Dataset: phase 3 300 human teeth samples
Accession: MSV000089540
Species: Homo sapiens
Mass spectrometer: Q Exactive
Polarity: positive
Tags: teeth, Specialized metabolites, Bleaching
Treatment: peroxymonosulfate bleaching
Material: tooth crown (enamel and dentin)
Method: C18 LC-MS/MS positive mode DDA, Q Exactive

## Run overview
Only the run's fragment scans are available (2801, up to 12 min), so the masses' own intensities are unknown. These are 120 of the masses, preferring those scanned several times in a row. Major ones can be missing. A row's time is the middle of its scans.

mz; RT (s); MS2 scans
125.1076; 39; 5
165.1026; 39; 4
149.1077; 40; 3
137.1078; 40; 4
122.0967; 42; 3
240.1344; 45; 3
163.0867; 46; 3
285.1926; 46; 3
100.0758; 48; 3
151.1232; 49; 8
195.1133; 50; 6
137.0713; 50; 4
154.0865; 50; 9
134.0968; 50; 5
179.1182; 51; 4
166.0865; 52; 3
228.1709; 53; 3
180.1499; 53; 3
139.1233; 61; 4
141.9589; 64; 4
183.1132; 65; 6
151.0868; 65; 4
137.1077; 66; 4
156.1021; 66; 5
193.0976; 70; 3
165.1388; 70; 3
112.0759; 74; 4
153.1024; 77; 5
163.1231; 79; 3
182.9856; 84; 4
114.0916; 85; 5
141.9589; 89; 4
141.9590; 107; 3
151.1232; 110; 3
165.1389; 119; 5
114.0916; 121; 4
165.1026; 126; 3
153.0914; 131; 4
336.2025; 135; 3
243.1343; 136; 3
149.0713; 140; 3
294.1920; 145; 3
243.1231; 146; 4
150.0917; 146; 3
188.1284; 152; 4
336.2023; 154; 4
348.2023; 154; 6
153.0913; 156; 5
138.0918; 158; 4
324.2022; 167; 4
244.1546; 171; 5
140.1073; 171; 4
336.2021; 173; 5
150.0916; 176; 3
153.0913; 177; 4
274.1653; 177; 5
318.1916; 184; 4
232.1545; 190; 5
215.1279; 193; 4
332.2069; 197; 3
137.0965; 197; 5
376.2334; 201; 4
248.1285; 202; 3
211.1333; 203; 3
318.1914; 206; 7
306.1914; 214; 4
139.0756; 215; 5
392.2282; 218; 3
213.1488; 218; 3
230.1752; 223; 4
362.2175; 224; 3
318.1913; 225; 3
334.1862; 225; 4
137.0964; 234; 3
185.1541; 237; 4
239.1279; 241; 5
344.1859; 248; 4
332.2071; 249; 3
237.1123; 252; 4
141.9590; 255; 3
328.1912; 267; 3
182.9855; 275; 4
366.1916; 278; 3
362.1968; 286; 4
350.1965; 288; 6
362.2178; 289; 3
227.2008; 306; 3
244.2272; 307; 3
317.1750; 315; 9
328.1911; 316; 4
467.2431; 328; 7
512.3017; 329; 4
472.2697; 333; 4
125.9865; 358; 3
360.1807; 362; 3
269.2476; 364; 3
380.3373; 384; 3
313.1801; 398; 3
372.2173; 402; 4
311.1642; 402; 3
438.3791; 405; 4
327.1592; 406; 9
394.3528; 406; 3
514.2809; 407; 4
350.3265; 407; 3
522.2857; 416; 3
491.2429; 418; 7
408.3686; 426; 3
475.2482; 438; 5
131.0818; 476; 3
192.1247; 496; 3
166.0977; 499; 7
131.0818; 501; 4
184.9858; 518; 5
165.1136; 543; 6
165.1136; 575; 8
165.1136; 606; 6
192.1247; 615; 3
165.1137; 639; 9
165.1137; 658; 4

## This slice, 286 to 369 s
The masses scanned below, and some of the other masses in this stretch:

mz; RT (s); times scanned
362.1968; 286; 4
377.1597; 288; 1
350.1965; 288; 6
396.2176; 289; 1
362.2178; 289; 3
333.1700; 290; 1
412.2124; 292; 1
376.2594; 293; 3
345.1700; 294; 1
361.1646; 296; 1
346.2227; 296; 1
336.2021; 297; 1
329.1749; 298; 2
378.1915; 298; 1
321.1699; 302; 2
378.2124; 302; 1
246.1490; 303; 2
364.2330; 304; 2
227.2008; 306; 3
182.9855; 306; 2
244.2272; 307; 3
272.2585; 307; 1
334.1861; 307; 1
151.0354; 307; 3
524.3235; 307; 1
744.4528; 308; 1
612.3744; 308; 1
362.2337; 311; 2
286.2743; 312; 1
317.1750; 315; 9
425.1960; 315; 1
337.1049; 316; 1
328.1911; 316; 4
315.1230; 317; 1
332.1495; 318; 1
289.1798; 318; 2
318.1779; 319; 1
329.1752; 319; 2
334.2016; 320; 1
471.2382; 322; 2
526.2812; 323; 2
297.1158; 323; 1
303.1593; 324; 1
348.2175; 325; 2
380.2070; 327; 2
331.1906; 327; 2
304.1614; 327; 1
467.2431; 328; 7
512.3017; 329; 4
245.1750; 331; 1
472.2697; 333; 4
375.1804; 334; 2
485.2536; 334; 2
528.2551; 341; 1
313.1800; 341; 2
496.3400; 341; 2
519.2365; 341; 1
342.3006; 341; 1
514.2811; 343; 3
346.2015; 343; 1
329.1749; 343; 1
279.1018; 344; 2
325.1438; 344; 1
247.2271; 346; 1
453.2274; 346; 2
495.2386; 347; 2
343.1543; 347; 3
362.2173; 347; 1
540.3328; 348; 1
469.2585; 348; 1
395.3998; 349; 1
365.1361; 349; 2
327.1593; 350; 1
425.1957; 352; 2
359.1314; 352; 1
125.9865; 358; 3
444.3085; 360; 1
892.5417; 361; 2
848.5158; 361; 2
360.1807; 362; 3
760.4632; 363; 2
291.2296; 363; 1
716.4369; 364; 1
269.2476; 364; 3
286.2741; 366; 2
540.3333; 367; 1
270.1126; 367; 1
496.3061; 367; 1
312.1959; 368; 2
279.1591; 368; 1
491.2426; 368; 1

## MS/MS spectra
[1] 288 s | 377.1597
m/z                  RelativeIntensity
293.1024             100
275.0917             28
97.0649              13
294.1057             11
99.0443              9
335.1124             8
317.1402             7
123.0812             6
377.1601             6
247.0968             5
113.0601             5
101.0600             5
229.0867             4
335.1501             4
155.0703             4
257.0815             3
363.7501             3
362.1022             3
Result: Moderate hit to Budlein A isolvalerate, C=C1C(=O)OC2C=C(CO)C3=CC(=O)C(C)(CC(OC(=O)CC(C)C)C12)O3; C20H24O7 as [M+H]+. The formula is firmer than the structure. Class: Prenol lipids.
Peak assignments:
  229.0867: C14H13O3+
  247.0968: C14H15O4+
  257.0815: C15H13O4+
  275.0917: C15H15O5+
  293.1024: C15H17O6+
  377.1601: precursor

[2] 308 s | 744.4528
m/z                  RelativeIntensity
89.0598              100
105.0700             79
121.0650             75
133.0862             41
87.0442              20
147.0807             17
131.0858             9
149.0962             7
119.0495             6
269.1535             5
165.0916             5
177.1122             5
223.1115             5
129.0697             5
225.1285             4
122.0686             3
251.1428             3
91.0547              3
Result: C38H66NO13+; most likely C38H62O13 as [M+NH4]+. No structure assigned.
Peak assignments:
  87.0442: C4H7O2+
  89.0598: C4H9O2+
  105.0700: C8H9+
  119.0495: C8H7O+
  121.0650: C8H9O+
  129.0697: C10H9+
  131.0858: C10H11+
  133.0862: C6H13O3+
  147.0807: C10H11O+
  149.0962: C10H13O+
  165.0916: C10H13O2+
  177.1122: C8H17O4+
  223.1115: C16H15O+
  269.1535: C18H21O2+

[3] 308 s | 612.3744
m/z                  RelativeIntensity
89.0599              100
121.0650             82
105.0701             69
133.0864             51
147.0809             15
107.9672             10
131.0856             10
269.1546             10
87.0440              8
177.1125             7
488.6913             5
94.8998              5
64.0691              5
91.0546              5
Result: C32H54NO10+; most likely C32H50O10 as [M+NH4]+. No structure assigned.
Peak assignments:
  87.0440: C4H7O2+
  89.0599: C4H9O2+
  91.0546: C7H7+
  105.0701: C8H9+
  121.0650: C8H9O+
  131.0856: C10H11+
  133.0864: C6H13O3+
  147.0809: C10H11O+
  177.1125: C8H17O4+
  269.1546: C18H21O2+
Possible structures for C32H50O10 [M+NH4]+ (probability):
  CC(c1ccccc1)c1ccc(OCCOCCOCCOCCOCCOCCOCCOCCOCCO)cc1 (in silico) 9%
  OCCOCCOCCOCCOCCOCCOCCOCCOCCOc1ccccc1CCc1ccccc1 (in silico) 3%
  not listed 88%

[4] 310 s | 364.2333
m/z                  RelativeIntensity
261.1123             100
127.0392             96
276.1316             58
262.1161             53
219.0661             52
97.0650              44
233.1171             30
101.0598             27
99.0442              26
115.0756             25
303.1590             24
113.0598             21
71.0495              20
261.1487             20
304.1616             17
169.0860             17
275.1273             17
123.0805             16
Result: Tentative composition C17H34NO7+. Another ion of the same compound would help confirm this. Some main peaks are unassigned, so the spectrum may be mixed.

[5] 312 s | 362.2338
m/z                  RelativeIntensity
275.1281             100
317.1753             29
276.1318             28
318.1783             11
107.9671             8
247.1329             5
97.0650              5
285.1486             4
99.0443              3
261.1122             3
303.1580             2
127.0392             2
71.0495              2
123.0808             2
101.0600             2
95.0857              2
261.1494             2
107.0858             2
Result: Tentative composition C21H32NO4+. The call may need more than this one scan.
Peak assignments:
  97.0650: C6H9O+
  247.1329: C15H19O3+
  275.1281: C16H19O4+
  285.1486: C18H21O3+
  317.1753: C19H25O4+

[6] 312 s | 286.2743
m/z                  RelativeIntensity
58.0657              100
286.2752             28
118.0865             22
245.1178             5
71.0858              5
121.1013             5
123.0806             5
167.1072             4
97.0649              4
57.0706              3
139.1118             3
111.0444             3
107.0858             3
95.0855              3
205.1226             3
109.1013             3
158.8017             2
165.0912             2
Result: C17H36NO2+; most likely C17H35NO2 as [M+H]+. No structure assigned.
Peak assignments:
  58.0657: C3H8N+
  71.0858: C5H11+
  118.0865: C5H12NO2+
  121.1013: C9H13+
  286.2752: precursor

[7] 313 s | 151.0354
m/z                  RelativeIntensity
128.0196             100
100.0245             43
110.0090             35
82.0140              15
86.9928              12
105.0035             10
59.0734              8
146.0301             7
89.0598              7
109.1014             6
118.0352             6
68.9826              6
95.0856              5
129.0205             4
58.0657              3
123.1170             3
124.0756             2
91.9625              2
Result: Reads as magnesium adduct ion (MgC5H7N2O2+).

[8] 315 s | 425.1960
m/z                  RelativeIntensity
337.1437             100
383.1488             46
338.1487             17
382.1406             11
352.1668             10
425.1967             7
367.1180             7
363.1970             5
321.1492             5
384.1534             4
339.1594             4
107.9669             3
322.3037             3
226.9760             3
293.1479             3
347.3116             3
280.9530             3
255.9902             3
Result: Tentative composition C25H29O6+.
Peak assignments:
  321.1492: C21H21O3+
  337.1437: C21H21O4+
  339.1594: C21H23O4+
  352.1668: C22H24O4+•
  363.1970: C24H27O3+
  367.1180: C21H19O6+
  382.1406: C22H22O6+•
  383.1488: C22H23O6+
  425.1967: precursor

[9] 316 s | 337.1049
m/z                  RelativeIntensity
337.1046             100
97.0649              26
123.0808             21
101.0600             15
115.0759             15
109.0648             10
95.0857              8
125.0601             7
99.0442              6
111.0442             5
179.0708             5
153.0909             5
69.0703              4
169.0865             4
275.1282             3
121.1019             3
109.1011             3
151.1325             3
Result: Tentative composition C18H18NaO5+. A better scan would help confirm this.
Peak assignments:
  69.0703: C5H9+
  95.0857: C7H11+
  97.0649: C6H9O+
  99.0442: C5H7O2+
  101.0600: C5H9O2+
  109.0648: C7H9O+
  109.1011: C8H13+
  111.0442: C6H7O2+
  115.0759: C6H11O2+
  121.1019: C9H13+
  125.0601: C7H9O2+
  153.0909: C9H13O2+
  169.0865: C9H13O3+
  179.0708: C10H11O3+
  337.1046: precursor
Possible structures for C18H18O5 [M+Na]+ (probability):
  [1-(4-methoxyphenyl)-1-oxopropan-2-yl] 2-phenoxyacetate, COc1ccc(C(=O)C(C)OC(=O)COc2ccccc2)cc1 12%
  4-[(E)-2-(3,4,5-trimethoxyphenyl)ethenyl]benzoic acid, COc1cc(C=Cc2ccc(C(=O)O)cc2)cc(OC)c1OC 4%
  O=C(O)CC1COc2cc(OCCOc3ccccc3)ccc21 4%
  not listed 80%

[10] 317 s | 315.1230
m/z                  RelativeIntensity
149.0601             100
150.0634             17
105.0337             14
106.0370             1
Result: Likely Diethylene glycol dibenzoate, O=C(OCCOCCOC(=O)c1ccccc1)c1ccccc1 (C18H18O5, [M+H]+).
Peak assignments:
  105.0337: C7H5O+ benzoyl
  149.0601: C9H9O2+
Possible structures for C18H18O5 [M+H]+ (probability):
  Diethylene glycol dibenzoate, O=C(OCCOCCOC(=O)c1ccccc1)c1ccccc1 84%
  not listed 16%

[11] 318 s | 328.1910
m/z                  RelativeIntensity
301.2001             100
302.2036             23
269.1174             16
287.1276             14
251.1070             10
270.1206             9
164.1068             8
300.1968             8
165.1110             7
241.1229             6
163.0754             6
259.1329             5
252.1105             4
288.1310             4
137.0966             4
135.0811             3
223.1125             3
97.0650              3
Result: Composition C20H26NO3+; not identified further. A better scan would help confirm this. Some main peaks are unassigned, so the spectrum may be mixed.

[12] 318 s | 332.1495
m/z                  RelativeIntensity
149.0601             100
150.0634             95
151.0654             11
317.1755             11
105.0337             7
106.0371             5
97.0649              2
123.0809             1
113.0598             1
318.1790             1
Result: Elutes with scan 10, and the two masses fit one molecule, C18H18O5, as [M+H]+ there and [M+NH4]+ here. So this ion is probably C18H22NO5+.

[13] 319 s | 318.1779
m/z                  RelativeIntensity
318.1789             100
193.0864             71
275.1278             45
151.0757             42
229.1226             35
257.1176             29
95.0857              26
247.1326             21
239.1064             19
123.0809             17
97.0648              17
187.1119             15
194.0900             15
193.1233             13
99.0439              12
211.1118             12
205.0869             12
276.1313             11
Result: Tentative composition C19H25O4+. The selected precursor is its M+1 isotope peak.

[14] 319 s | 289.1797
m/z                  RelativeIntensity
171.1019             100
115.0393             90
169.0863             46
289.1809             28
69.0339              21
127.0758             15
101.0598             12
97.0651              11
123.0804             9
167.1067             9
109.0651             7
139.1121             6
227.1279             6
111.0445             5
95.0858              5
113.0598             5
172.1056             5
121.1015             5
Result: Tentative composition C18H25O3+.
Peak assignments:
  69.0339: C4H5O+
  95.0858: C7H11+
  97.0651: C6H9O+
  101.0598: C5H9O2+
  109.0651: C7H9O+
  111.0445: C6H7O2+
  113.0598: C6H9O2+
  115.0393: C5H7O3+
  121.1015: C9H13+
  127.0758: C7H11O2+
  139.1121: C9H15O+
  167.1067: C10H15O2+
  169.0863: C9H13O3+
  171.1019: C9H15O3+
  289.1809: precursor

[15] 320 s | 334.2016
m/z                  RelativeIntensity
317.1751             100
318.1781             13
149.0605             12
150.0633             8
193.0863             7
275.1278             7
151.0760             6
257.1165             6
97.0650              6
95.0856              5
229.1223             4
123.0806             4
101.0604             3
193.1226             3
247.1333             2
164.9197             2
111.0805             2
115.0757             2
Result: C19H28NO4+; most likely C19H24O4 as [M+NH4]+. No structure assigned.
Peak assignments:
  95.0856: C7H11+
  97.0650: C6H9O+
  149.0605: C9H9O2+
  151.0760: C9H11O2+
  193.0863: C11H13O3+
  275.1278: C16H19O4+
  317.1751: C19H25O4+

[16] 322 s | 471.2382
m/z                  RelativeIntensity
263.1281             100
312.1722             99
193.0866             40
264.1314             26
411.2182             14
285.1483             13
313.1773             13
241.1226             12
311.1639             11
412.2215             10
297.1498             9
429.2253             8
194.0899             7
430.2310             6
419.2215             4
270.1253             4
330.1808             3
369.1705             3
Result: Tentative composition C27H35O7+.
Peak assignments:
  193.0866: C11H13O3+
  241.1226: C16H17O2+
  263.1281: C15H19O4+
  285.1483: C18H21O3+
  297.1498: C19H21O3+
  311.1639: C20H23O3+
  312.1722: C20H24O3+•
  411.2182: C25H31O5+

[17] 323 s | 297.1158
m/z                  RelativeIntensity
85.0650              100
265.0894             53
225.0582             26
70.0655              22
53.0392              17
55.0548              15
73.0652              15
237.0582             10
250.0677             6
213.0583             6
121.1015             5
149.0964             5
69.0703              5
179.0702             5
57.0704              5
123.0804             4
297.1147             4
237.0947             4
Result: Precursor loses CH4O to 265.0894. By mass alone: 149.0964 C10H13O+, 121.1015 C9H13+, 85.0650 C5H9O+, 73.0652 C4H9O+, 70.0655 C4H8N+, 55.0548 C4H7+, 53.0392 C4H5+. Often a marker: 70.0655 (proline immonium); isomers are possible.

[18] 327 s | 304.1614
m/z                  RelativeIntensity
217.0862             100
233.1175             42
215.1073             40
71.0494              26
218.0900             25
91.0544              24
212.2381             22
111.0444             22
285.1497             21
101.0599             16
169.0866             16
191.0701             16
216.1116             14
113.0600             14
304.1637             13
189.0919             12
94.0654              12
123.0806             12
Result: By mass alone: 101.0599 C5H9O2+, 94.0654 C6H8N+, 91.0544 C7H7+, 71.0494 C4H7O+. Often a marker: 91.0544 (benzyl or tropylium); isomers are possible.

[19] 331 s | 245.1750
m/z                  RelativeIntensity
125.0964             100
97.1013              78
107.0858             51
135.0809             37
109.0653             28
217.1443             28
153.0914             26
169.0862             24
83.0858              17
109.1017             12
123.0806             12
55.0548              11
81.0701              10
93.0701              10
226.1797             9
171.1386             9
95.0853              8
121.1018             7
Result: [M+H]+ of C13H24O4. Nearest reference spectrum Diethyl azelate, CCOC(=O)CCCCCCCC(=O)OCC; the fit is partial, so an isomer is as likely. Belongs to Lipids and lipid-like molecules > Fatty Acyls.
Peak assignments:
  81.0701: C6H9+
  83.0858: C6H11+
  93.0701: C7H9+
  95.0853: C7H11+
  97.1013: C7H13+
  107.0858: C8H11+
  109.1017: C8H13+
  125.0964: C8H13O+
  171.1386: C10H19O2+
  217.1443: C11H21O4+

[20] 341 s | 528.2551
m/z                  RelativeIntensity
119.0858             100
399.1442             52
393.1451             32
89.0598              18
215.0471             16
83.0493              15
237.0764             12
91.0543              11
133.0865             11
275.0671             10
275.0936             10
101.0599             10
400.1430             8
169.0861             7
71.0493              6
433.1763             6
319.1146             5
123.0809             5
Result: By mass alone: 133.0865 C6H13O3+, 119.0858 C9H11+, 101.0599 C5H9O2+, 91.0543 C7H7+, 89.0598 C4H9O2+, 83.0493 C5H7O+, 71.0493 C4H7O+. Often a marker: 89.0598 (polyethylene glycol unit); isomers are possible.

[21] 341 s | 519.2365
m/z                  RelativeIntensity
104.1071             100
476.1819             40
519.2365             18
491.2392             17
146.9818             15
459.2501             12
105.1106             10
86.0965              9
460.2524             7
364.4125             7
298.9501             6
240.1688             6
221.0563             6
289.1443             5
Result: By mass alone: 104.1071 C5H14NO+, 86.0965 C5H12N+. Often a marker: 104.1071 (choline); isomers are possible.

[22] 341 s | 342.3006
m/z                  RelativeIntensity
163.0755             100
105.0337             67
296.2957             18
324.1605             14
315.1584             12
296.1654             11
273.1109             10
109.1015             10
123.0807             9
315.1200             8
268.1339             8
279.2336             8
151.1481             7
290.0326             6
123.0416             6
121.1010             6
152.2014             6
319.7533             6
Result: C20H40NO3+; most likely C20H39NO3 as [M+H]+. No structure assigned.

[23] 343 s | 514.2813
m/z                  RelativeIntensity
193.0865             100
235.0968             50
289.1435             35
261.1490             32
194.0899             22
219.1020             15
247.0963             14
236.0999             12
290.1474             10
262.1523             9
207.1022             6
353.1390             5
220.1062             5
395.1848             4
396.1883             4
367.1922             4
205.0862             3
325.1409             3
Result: Tentative composition C29H40NO7+.
Peak assignments:
  193.0865: C11H13O3+
  207.1022: C12H15O3+
  219.1020: C13H15O3+
  235.0968: C13H15O4+
  247.0963: C14H15O4+
  261.1490: C16H21O3+
  289.1435: C17H21O4+
  353.1390: C21H21O5+
  395.1848: C24H27O5+

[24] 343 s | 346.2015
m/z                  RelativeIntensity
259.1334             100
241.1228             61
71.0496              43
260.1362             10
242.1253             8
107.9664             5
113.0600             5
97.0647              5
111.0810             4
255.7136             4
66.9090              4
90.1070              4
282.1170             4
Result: Tentative composition C20H28NO4+.
Peak assignments:
  71.0496: C4H7O+
  97.0647: C6H9O+
  111.0810: C7H11O+
  113.0600: C6H9O2+
  241.1228: C16H17O2+
  259.1334: C16H19O3+
Possible structures for C20H24O4 [M+NH4]+ (probability):
  (4-butanoyloxy-2,3-dimethylnaphthalen-1-yl) butanoate, CCCC(=O)Oc1c(C)c(C)c(OC(=O)CCC)c2ccccc12 7%
  Cc1c(C)c(OC(=O)C(C)C)c2ccccc2c1OC(=O)C(C)C 6%
  CCc1cc(OC(=O)C(C)C)c2ccccc2c1OC(=O)C(C)C 3%
  not listed 84%

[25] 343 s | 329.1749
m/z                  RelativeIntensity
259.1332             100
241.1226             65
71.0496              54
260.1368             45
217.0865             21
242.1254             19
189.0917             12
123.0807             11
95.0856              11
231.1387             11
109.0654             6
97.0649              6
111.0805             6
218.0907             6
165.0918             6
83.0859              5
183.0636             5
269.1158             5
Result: C20H25O4+; most likely C20H24O4 as [M+H]+. No structure assigned.
Peak assignments:
  71.0496: C4H7O+
  83.0859: C6H11+
  95.0856: C7H11+
  97.0649: C6H9O+
  109.0654: C7H9O+
  111.0805: C7H11O+
  165.0918: C10H13O2+
  189.0917: C12H13O2+
  217.0865: C13H13O3+
  231.1387: C15H19O2+
  241.1226: C16H17O2+
  259.1332: C16H19O3+

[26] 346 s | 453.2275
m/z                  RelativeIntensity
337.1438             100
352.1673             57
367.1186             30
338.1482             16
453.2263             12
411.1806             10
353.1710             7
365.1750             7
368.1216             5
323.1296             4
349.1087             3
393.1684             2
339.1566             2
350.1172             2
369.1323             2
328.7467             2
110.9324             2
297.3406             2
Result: C27H33O6+; most likely C27H32O6 as [M+H]+. No structure assigned.
Peak assignments:
  323.1296: C20H19O4+
  337.1438: C21H21O4+
  352.1673: C22H24O4+•
  365.1750: C23H25O4+
  367.1186: C21H19O6+
  411.1806: C24H27O6+
  453.2263: precursor

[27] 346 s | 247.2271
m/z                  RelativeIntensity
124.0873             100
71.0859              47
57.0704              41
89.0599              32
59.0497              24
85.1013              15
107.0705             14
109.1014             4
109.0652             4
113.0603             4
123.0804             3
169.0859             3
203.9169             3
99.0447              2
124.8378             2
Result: Composition C14H31O3+; not identified further. Class: Organooxygen compounds.
Peak assignments:
  57.0704: C4H9+
  59.0497: C3H7O+
  71.0859: C5H11+
  85.1013: C6H13+
  107.0705: C4H11O3+
  109.1014: C8H13+

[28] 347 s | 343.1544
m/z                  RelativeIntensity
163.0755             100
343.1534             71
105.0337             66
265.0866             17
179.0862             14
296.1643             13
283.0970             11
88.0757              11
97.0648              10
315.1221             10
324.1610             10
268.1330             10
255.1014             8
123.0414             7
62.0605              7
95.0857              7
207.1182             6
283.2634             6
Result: [M+H]+ of C20H22O5; probably Di(propylene glycol) dibenzoate, CC(COCC(C)OC(=O)c1ccccc1)OC(=O)c1ccccc1 or a near isomer.
Peak assignments:
  95.0857: C7H11+
  97.0648: C6H9O+
  105.0337: C7H5O+
  163.0755: C10H11O2+
  179.0862: C14H11+
  207.1182: C16H15+
  255.1014: C16H15O3+
  265.0866: C17H13O3+
  283.0970: C17H15O4+
  315.1221: C18H19O5+
  343.1534: precursor
Possible structures for C20H22O5 [M+H]+ (probability):
  Di(propylene glycol) dibenzoate, CC(COCC(C)OC(=O)c1ccccc1)OC(=O)c1ccccc1 43%
  2-(2-benzoyloxypropoxy)propyl benzoate, CC(COC(=O)c1ccccc1)OCC(C)OC(=O)c1ccccc1 23%
  3-(3-benzoyloxypropoxy)propyl benzoate, O=C(OCCCOCCCOC(=O)c1ccccc1)c1ccccc1 7%
  3-(2-benzoyloxypropoxy)propyl benzoate, CC(COCCCOC(=O)c1ccccc1)OC(=O)c1ccccc1 4%
  not listed 23%

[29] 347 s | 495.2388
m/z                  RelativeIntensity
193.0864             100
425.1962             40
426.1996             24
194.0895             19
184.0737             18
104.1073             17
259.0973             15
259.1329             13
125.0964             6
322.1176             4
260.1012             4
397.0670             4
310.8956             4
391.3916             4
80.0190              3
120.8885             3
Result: By mass alone: 125.0964 C8H13O+, 104.1073 C5H14NO+. Often a marker: 104.1073 (choline); isomers are possible.

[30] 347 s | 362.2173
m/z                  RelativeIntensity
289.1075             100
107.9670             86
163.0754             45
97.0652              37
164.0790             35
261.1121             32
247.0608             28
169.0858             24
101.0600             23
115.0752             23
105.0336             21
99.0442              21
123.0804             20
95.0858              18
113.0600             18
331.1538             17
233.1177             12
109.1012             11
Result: By mass alone: 113.0600 C6H9O2+, 109.1012 C8H13+, 101.0600 C5H9O2+, 99.0442 C5H7O2+, 97.0652 C6H9O+, 95.0858 C7H11+.

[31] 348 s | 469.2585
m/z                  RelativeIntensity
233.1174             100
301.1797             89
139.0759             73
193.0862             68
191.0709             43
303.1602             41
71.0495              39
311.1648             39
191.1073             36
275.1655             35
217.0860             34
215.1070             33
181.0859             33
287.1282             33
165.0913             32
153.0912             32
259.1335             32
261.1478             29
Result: C28H37O6+; most likely C28H36O6 as [M+H]+. No structure assigned. A better scan would help confirm this.
Peak assignments:
  71.0495: C4H7O+
  139.0759: C8H11O2+
  153.0912: C9H13O2+
  165.0913: C10H13O2+
  181.0859: C10H13O3+
  191.0709: C11H11O3+
  191.1073: C12H15O2+
  193.0862: C11H13O3+
  215.1070: C14H15O2+
  217.0860: C13H13O3+
  233.1174: C14H17O3+
  259.1335: C16H19O3+
  275.1655: C17H23O3+
  287.1282: C17H19O4+
  301.1797: C19H25O3+
  303.1602: C18H23O4+
  311.1648: C20H23O3+

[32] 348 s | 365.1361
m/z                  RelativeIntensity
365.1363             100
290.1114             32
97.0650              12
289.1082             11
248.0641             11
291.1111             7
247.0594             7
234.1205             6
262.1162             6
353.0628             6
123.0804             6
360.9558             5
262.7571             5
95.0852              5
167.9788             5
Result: Tentative composition C20H22NaO5+. A better scan would help confirm this.

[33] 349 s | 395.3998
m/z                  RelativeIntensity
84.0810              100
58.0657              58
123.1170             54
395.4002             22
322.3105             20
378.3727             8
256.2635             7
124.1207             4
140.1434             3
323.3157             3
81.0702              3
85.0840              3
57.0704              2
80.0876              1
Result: [M+H]+ of C25H50N2O; probably N-(2,2,6,6-tetramethylpiperidin-4-yl)hexadecanamide, CCCCCCCCCCCCCCCC(=O)NC1CC(C)(C)NC(C)(C)C1 or a near isomer. Class: Fatty Acyls.
Peak assignments:
  58.0657: C3H8N+
  84.0810: C5H10N+
  123.1170: C9H15+
  256.2635: C16H34NO+
  322.3105: C21H40NO+
  378.3727: C25H48NO+
  395.4002: precursor

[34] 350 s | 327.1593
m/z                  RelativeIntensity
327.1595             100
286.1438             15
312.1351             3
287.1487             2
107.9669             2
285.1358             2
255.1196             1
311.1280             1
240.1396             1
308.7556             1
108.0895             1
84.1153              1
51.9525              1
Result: Composition C20H23O4+; not identified further. A better scan would help confirm this.

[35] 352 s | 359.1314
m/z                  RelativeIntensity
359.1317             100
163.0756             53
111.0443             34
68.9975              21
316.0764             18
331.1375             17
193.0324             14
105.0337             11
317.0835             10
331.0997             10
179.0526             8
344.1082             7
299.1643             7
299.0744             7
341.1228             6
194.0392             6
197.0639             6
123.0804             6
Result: Tentative composition C20H23O4S+.
Peak assignments:
  68.9975: C3HO2+
  105.0337: C7H5O+
  111.0443: C6H7O2+
  163.0756: C10H11O2+
  179.0526: C10H11OS+
  193.0324: C10H9O2S+
  194.0392: C10H10O2S+•
  197.0639: C10H13O2S+
  299.0744: C17H15O3S+
  299.1643: C19H23O3+
  316.0764: C17H16O4S+•
  317.0835: C17H17O4S+
  331.0997: C18H19O4S+
  331.1375: C19H23O3S+
  341.1228: C20H21O3S+
  344.1082: C19H20O4S+•
  359.1317: precursor

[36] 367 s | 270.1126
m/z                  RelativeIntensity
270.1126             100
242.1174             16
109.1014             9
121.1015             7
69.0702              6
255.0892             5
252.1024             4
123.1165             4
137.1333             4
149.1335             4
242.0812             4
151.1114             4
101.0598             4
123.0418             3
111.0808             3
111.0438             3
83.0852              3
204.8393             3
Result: C16H16NO3+; most likely C16H15NO3 as [M+H]+. No structure assigned.
Peak assignments:
  69.0702: C5H9+
  83.0852: C6H11+
  101.0598: C5H9O2+
  111.0438: C6H7O2+
  111.0808: C7H11O+
  242.0812: C14H12NO3+
  242.1174: C15H16NO2+
  252.1024: C16H14NO2+
  255.0892: C15H13NO3+•
  270.1126: precursor

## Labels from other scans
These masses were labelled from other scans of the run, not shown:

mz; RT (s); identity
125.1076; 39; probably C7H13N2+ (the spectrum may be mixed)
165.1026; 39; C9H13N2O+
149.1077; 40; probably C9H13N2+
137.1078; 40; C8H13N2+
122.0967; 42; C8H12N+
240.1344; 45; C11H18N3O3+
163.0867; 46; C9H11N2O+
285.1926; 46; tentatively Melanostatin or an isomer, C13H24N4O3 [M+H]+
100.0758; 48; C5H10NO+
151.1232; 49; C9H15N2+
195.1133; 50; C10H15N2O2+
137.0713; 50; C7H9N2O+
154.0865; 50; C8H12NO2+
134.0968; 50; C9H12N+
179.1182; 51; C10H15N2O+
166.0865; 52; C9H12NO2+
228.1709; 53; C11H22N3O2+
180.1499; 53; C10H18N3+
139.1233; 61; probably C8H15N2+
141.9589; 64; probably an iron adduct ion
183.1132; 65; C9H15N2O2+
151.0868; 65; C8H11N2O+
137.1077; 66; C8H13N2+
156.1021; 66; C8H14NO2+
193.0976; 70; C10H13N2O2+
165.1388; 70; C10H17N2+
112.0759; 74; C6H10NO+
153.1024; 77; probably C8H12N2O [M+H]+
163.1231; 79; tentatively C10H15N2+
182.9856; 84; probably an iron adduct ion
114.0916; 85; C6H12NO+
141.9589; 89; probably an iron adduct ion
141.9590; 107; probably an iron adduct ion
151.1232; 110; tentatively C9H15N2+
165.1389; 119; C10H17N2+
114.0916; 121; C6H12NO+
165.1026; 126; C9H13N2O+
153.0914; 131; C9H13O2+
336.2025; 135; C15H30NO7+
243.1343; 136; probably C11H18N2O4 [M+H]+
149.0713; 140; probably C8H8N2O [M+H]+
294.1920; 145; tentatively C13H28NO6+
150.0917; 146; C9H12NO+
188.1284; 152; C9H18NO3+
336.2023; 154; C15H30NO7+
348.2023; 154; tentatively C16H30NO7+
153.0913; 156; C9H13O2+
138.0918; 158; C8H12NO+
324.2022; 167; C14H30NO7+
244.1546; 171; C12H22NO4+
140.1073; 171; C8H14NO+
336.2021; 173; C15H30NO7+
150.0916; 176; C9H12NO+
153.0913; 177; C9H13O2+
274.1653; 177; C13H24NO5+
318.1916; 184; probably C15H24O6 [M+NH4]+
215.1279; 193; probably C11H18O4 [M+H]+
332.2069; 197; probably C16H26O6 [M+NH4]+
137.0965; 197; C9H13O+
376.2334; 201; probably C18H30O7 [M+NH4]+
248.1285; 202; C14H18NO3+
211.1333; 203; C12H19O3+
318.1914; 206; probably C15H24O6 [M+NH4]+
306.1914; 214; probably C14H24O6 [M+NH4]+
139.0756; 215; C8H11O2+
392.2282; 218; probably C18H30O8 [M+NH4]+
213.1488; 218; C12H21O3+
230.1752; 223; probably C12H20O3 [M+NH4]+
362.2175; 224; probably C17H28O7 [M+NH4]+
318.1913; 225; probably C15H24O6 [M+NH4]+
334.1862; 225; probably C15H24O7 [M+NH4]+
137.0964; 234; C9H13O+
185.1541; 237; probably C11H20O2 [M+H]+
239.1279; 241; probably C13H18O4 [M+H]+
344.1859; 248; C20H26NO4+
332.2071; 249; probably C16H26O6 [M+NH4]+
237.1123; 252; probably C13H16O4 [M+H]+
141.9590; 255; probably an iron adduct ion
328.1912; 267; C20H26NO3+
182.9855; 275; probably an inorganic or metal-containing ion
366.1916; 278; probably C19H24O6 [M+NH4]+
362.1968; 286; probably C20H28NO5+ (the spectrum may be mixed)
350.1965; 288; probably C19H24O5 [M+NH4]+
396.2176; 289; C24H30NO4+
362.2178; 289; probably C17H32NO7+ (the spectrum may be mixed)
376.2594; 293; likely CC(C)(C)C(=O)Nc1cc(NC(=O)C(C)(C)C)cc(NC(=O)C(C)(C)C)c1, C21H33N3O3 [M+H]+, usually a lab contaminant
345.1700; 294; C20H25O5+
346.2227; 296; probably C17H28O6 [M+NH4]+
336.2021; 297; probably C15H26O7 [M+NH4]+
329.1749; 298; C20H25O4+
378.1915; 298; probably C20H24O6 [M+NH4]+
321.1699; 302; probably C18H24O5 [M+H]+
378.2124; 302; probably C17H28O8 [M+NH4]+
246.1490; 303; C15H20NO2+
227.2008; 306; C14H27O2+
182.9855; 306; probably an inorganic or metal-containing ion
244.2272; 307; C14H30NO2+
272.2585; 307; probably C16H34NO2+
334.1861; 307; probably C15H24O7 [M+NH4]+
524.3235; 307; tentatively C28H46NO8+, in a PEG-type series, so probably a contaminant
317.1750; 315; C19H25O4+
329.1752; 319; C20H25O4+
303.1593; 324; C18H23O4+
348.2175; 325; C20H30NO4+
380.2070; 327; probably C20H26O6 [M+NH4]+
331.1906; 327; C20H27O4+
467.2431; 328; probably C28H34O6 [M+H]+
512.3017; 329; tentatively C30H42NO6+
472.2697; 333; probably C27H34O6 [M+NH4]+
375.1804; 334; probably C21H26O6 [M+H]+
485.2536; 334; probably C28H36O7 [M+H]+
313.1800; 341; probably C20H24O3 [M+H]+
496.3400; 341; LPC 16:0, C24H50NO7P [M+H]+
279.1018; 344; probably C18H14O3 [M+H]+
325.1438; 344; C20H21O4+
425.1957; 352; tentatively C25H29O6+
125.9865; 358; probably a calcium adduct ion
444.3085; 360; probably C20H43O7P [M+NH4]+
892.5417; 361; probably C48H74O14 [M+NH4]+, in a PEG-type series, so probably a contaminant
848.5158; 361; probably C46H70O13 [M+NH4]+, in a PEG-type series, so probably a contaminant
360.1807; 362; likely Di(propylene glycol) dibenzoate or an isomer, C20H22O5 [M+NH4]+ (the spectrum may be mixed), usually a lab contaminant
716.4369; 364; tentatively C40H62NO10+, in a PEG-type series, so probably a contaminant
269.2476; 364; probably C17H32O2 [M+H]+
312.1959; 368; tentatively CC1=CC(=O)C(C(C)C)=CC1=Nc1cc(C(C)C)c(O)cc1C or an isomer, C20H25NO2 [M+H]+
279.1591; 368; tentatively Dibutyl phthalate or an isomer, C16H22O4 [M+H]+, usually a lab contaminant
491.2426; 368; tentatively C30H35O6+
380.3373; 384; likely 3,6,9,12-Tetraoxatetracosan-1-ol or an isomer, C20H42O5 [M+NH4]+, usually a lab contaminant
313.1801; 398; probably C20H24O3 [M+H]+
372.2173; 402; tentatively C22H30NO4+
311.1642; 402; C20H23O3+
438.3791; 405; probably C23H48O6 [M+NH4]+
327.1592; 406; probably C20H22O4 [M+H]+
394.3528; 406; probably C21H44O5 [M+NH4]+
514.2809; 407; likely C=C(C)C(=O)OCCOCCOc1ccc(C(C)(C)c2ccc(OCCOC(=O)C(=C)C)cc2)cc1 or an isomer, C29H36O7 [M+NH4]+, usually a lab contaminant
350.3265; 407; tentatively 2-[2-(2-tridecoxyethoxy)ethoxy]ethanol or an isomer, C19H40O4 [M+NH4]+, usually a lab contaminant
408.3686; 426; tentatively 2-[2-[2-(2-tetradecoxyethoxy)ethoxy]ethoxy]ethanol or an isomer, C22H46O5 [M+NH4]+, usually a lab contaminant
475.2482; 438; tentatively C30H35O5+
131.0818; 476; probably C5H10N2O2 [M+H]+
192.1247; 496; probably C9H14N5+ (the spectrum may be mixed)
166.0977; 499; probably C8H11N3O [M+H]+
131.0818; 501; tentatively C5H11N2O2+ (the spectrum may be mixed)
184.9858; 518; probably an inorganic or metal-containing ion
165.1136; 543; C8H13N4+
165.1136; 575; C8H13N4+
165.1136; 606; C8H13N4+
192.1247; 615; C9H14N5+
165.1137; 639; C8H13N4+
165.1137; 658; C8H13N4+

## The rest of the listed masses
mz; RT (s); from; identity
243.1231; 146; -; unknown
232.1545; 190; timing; probably [M+NH4]+ of the molecule that gives 215.1279 (C11H18O4)
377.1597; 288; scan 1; tentatively Budlein A isolvalerate or an isomer, C20H24O7 [M+H]+
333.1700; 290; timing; probably [M+H]+ of the molecule that gives 350.1965 (C19H24O5)
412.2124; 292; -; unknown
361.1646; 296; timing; probably [M+H]+ of the molecule that gives 378.1915 (C20H24O6)
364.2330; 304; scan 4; tentatively C17H34NO7+ (the spectrum may be mixed)
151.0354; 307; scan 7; probably a magnesium adduct ion
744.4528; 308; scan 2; probably C38H62O13 [M+NH4]+, in a PEG-type series, so probably a contaminant
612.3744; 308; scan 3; probably C32H50O10 [M+NH4]+, in a PEG-type series, so probably a contaminant
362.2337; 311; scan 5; tentatively C21H32NO4+
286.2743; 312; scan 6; probably C17H35NO2 [M+H]+
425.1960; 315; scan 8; tentatively C25H29O6+
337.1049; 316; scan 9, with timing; probably [M+Na]+ of the molecule that gives 315.1230 (likely Diethylene glycol dibenzoate), usually a lab contaminant
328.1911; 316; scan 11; probably C20H26NO3+ (the spectrum may be mixed)
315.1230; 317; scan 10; likely Diethylene glycol dibenzoate, C18H18O5 [M+H]+, usually a lab contaminant
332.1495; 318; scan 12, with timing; probably [M+NH4]+ of the molecule that gives 315.1230 (likely Diethylene glycol dibenzoate), usually a lab contaminant
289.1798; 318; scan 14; tentatively C18H25O3+
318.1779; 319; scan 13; perhaps an isotope peak of C19H25O4+
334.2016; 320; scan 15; probably C19H24O4 [M+NH4]+
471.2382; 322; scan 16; tentatively C27H35O7+
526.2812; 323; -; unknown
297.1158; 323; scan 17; unknown
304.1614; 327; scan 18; unknown
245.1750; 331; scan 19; tentatively Diethyl azelate or an isomer, C13H24O4 [M+H]+, usually a lab contaminant
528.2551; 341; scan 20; unknown
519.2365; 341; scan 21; unknown
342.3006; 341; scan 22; probably C20H39NO3 [M+H]+
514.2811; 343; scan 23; tentatively C29H40NO7+
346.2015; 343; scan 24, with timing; probably [M+NH4]+ of the molecule that gives 329.1749 (C20H24O4)
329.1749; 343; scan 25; probably C20H24O4 [M+H]+
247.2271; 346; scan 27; C14H31O3+
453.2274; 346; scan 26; probably C27H32O6 [M+H]+
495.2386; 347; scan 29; unknown
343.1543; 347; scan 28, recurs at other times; likely Di(propylene glycol) dibenzoate or an isomer, C20H22O5 [M+H]+, usually a lab contaminant (perhaps background, or a peak's tail)
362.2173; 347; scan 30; unknown
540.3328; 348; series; likely an ethoxylated polymer, in a series with steps of C2H4O
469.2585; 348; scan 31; probably C28H36O6 [M+H]+
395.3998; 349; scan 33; likely N-(2,2,6,6-tetramethylpiperidin-4-yl)hexadecanamide or an isomer, C25H50N2O [M+H]+, usually a lab contaminant
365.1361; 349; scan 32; tentatively C20H22NaO5+
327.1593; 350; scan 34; probably C20H23O4+
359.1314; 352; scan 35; tentatively C20H23O4S+
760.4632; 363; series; likely an ethoxylated polymer, in a series with steps of C2H4O
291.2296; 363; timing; probably [M+Na]+ of the molecule that gives 269.2476 (C17H32O2)
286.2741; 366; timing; probably [M+NH4]+ of the molecule that gives 269.2476 (C17H32O2)
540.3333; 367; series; likely an ethoxylated polymer, in a series with steps of C2H4O
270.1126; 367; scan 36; probably C16H15NO3 [M+H]+
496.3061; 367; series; likely an ethoxylated polymer, in a series with steps of C2H4O
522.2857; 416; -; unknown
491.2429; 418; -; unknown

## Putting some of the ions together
- At 193 s, 2 masses probably come from one molecule, C11H18O4: 215.1279 [M+H]+ and 232.1545 [M+NH4]+.
- At 288 s, 2 masses probably come from one molecule, C19H24O5: 350.1965 [M+NH4]+ and 333.1700 [M+H]+.
- At 298 s, 2 masses probably come from one molecule, C20H24O6: 378.1915 [M+NH4]+ and 361.1646 [M+H]+.
- At 317 s, 3 masses probably come from one molecule, likely Diethylene glycol dibenzoate (C18H18O5), usually a lab contaminant: 315.1230 [M+H]+, 337.1049 [M+Na]+ and 332.1495 [M+NH4]+.
- At 343 s, 2 masses probably come from one molecule, C20H24O4: 329.1749 [M+H]+ and 346.2015 [M+NH4]+.
- At 364 s, 3 masses probably come from one molecule, C17H32O2: 269.2476 [M+H]+, 291.2296 [M+Na]+ and 286.2741 [M+NH4]+.